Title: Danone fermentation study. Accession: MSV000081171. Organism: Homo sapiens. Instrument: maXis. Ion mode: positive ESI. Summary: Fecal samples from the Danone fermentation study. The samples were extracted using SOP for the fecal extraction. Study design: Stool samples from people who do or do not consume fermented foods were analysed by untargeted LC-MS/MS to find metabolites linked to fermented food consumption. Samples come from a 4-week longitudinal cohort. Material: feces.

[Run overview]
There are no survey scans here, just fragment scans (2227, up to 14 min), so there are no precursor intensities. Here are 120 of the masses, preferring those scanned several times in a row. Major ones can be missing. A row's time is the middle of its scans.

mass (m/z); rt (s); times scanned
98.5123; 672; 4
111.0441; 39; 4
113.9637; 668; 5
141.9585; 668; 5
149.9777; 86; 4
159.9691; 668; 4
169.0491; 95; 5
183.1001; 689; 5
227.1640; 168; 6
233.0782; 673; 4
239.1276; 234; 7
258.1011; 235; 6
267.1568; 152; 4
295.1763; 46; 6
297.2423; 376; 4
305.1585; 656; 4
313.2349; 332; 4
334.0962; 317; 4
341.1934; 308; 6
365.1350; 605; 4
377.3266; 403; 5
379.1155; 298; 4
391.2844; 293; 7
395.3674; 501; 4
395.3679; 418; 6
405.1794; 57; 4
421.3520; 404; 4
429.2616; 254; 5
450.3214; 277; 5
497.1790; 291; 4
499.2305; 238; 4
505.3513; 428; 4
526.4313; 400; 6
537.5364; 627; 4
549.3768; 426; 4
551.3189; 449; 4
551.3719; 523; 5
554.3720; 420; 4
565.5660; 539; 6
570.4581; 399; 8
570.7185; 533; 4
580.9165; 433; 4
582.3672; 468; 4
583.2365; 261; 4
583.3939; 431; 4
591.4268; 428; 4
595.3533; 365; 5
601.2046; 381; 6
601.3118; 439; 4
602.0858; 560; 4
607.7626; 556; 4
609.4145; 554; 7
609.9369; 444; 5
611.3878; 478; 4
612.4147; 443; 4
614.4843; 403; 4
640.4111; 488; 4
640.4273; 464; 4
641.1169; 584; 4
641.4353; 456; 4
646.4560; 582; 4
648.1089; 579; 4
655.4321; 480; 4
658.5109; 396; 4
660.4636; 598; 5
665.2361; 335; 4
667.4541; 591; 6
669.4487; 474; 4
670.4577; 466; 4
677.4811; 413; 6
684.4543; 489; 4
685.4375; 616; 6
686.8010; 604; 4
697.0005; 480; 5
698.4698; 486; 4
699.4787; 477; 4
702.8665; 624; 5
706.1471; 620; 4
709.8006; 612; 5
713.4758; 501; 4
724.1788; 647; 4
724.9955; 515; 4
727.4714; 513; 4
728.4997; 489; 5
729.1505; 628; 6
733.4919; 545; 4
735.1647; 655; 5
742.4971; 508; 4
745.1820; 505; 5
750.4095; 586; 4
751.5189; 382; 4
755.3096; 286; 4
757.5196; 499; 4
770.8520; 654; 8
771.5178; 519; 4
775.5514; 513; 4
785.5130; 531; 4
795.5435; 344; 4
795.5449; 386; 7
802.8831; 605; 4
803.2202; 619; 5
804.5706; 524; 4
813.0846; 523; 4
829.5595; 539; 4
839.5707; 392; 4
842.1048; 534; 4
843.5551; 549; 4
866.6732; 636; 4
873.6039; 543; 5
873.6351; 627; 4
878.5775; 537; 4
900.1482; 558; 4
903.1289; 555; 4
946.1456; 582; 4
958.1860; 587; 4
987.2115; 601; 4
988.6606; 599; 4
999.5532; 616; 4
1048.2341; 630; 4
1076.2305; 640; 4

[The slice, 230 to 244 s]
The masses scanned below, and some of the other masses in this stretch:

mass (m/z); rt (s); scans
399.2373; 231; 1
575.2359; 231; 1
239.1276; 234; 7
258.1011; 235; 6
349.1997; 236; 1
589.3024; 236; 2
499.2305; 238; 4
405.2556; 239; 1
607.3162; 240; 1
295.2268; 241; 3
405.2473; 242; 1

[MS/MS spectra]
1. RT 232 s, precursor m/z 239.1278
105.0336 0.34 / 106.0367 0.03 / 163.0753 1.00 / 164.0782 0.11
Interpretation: C13H19O4+; most likely C13H18O4 as [M+H]+. No structure assigned. Estimated probability 1.00. Likely class: Benzene and substituted derivatives.
Peak assignments: 105.0336 C7H5O+ (loss of C6H14O3); 163.0753 C10H11O2+ (loss of C3H8O2)

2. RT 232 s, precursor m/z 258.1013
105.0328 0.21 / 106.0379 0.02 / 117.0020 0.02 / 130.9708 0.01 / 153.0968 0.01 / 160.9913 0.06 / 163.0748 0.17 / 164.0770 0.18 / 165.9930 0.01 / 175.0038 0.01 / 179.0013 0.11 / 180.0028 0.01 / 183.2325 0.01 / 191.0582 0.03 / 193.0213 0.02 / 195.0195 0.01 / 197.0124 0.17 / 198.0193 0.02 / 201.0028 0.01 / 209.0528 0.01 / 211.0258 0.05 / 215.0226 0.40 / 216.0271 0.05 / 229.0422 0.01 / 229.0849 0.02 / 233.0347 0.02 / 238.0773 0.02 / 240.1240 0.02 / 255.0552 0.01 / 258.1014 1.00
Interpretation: Reads as calcium adduct ion (CaC10H20NO4+). Estimated probability 0.52.

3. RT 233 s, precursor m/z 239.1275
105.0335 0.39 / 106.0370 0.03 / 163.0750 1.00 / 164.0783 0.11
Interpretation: C13H19O4+; most likely C13H18O4 as [M+H]+. No structure assigned. Estimated probability 1.00. Likely class: Benzene and substituted derivatives.
Peak assignments: 105.0335 C7H5O+ (loss of C6H14O3); 163.0750 C10H11O2+ (loss of C3H8O2)

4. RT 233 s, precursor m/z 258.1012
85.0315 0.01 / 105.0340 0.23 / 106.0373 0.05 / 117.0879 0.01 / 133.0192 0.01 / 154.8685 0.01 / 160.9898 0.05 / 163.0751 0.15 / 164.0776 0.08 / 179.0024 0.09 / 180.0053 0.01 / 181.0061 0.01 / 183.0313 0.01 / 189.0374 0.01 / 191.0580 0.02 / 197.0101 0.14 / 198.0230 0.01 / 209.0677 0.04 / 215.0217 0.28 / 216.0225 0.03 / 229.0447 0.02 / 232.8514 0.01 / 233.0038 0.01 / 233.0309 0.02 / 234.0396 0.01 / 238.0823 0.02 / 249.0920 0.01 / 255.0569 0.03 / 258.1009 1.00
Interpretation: Reads as calcium adduct ion (CaC10H20NO4+). Estimated probability 0.52.

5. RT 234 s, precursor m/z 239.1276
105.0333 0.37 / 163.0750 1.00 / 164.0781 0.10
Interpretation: C13H19O4+; most likely C13H18O4 as [M+H]+. No structure assigned. Estimated probability 1.00. Likely class: Benzene and substituted derivatives.
Peak assignments: 105.0333 C7H5O+ (loss of C6H14O3); 163.0750 C10H11O2+ (loss of C3H8O2)

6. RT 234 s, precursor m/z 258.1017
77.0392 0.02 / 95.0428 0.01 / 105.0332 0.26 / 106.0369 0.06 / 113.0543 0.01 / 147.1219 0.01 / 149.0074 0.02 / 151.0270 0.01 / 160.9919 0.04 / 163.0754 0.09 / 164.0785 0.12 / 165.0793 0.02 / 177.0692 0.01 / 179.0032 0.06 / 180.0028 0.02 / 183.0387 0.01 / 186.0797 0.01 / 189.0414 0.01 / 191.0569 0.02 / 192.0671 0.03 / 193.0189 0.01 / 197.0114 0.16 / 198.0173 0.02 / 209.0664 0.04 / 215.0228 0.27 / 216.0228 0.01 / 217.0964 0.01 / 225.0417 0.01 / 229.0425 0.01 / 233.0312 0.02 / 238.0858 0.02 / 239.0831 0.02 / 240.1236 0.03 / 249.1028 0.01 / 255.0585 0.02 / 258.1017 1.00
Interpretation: Reads as calcium adduct ion (CaC10H20NO4+). Estimated probability 0.52.

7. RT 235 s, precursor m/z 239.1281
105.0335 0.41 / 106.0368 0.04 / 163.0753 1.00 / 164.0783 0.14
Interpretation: C13H19O4+; most likely C13H18O4 as [M+H]+. No structure assigned. Estimated probability 1.00. Likely class: Benzene and substituted derivatives.
Peak assignments: 105.0335 C7H5O+ (loss of C6H14O3); 163.0753 C10H11O2+ (loss of C3H8O2)

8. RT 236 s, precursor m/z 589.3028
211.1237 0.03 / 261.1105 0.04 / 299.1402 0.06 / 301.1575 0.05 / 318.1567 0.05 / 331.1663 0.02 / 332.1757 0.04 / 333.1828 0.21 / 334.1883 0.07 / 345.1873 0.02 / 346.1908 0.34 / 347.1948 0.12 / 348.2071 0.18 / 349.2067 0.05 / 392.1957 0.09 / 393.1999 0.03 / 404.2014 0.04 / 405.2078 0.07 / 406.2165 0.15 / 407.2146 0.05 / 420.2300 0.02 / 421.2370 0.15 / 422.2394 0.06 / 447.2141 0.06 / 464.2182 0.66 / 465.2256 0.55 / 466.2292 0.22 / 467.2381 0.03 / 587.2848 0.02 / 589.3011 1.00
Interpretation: C33H41N4O6+; most likely C33H40N4O6 as [M+H]+. No structure assigned. Estimated probability 0.85. Likely class: Tetrapyrroles and derivatives.
Peak assignments: 211.1237 C14H15N2+; 299.1402 C17H19N2O3+; 301.1575 C22H21O+; 332.1757 C21H22N3O+; 346.1908 C22H24N3O+; 348.2071 C22H26N3O+; 349.2067 C14H29N4O6+; 392.1957 C23H26N3O3+ (loss of C10H15NO3); 406.2165 C29H28NO+ (loss of C4H13N3O5); 464.2182 C26H30N3O5+ (loss of C7H11NO); 465.2256 C28H33O6+ (loss of C5H8N4); 589.3011 C33H41N4O6+ (precursor)
Possible structures for C33H40N4O6 [M+H]+ (probability): CC=C1C(=CC2=NC(=Cc3[nH]c(CC4NC(=O)C(CC)=C4C)c(C)c3CCC(=O)O)C(CCC(=O)O)=C2C)NC(=O)C1C (in silico), p=0.13; none of these, p=0.87

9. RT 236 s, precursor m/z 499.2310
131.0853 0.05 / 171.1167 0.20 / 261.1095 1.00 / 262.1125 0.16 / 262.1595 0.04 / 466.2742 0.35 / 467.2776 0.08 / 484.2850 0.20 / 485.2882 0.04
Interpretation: Comes out with scan 1, and together they fit one molecule, C13H18O4, as [M+H]+ there and [2M+Na]+ here. So this ion is probably C26H36NaO8+.
Peak assignments: 131.0853 C10H11+; 171.1167 C13H15+; 261.1095 C13H18NaO4+

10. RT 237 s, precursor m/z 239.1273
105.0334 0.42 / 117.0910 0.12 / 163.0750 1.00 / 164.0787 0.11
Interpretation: C13H19O4+; most likely C13H18O4 as [M+H]+. No structure assigned. Estimated probability 1.00. Likely class: Benzene and substituted derivatives.
Peak assignments: 105.0334 C7H5O+ (loss of C6H14O3); 117.0910 C6H13O2+ (loss of C7H6O2); 163.0750 C10H11O2+ (loss of C3H8O2)

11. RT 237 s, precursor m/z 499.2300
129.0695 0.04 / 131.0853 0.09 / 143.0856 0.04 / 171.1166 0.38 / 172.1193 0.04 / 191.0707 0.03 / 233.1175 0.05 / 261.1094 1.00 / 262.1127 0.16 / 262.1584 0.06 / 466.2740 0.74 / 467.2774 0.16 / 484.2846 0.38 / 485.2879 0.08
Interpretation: Appears at about the same time as scan 1, and the two masses fit one molecule, C13H18O4, as [M+H]+ there and [2M+Na]+ here. So this ion is probably C26H36NaO8+.

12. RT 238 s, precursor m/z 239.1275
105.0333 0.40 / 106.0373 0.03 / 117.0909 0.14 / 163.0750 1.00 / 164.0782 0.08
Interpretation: C13H19O4+; most likely C13H18O4 as [M+H]+. No structure assigned. Estimated probability 1.00. Likely class: Benzene and substituted derivatives.
Peak assignments: 105.0333 C7H5O+ (loss of C6H14O3); 117.0909 C6H13O2+ (loss of C7H6O2); 163.0750 C10H11O2+ (loss of C3H8O2)

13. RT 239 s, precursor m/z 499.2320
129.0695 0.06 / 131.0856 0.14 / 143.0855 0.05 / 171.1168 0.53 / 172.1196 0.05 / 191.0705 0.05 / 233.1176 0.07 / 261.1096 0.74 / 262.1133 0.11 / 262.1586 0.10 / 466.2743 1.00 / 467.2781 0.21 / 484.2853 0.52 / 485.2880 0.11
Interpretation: Appears at about the same time as scan 1, and the two masses fit one molecule, C13H18O4, as [M+H]+ there and [2M+Na]+ here. So this ion is probably C26H36NaO8+.

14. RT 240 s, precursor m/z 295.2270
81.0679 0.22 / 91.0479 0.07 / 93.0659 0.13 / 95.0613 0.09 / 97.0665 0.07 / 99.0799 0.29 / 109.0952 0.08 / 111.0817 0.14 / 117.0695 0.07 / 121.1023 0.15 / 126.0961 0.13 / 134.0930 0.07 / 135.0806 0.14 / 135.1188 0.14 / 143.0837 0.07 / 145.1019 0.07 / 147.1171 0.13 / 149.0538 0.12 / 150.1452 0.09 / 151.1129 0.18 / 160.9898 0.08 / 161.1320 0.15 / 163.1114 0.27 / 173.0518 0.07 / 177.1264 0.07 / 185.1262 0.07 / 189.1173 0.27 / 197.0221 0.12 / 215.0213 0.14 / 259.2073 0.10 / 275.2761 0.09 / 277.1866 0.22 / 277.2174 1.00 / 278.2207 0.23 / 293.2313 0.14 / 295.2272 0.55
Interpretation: Ion formula C18H31O3+; adduct and structure open.

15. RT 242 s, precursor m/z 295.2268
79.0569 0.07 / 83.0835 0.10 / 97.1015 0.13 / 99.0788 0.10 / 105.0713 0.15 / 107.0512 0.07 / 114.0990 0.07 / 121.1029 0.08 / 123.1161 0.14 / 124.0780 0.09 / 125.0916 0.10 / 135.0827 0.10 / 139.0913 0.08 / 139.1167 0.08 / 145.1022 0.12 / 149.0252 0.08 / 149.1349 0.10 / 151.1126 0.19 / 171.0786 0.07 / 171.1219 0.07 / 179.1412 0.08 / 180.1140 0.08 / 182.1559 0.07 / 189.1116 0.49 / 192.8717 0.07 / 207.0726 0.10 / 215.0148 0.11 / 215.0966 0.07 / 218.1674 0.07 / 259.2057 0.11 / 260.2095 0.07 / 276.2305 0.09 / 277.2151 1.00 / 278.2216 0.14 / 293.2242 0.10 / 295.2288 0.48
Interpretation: Ion formula C18H31O3+; adduct and structure open.

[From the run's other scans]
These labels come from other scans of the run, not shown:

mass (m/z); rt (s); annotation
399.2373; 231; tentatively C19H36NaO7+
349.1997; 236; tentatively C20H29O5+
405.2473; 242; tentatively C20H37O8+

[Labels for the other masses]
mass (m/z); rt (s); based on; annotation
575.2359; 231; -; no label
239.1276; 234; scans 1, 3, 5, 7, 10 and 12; probably C13H18O4 [M+H]+
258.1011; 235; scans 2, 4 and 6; probably a calcium adduct ion
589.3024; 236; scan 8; probably C33H40N4O6 [M+H]+
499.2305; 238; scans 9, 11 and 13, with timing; probably [2M+Na]+ of the molecule that gives 239.1276 (C13H18O4)
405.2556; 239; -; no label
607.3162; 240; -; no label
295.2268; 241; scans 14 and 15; probably C18H31O3+

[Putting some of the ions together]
- At 234 s, 2 masses probably come from one molecule, C13H18O4: 239.1276 [M+H]+ and 499.2305 [2M+Na]+.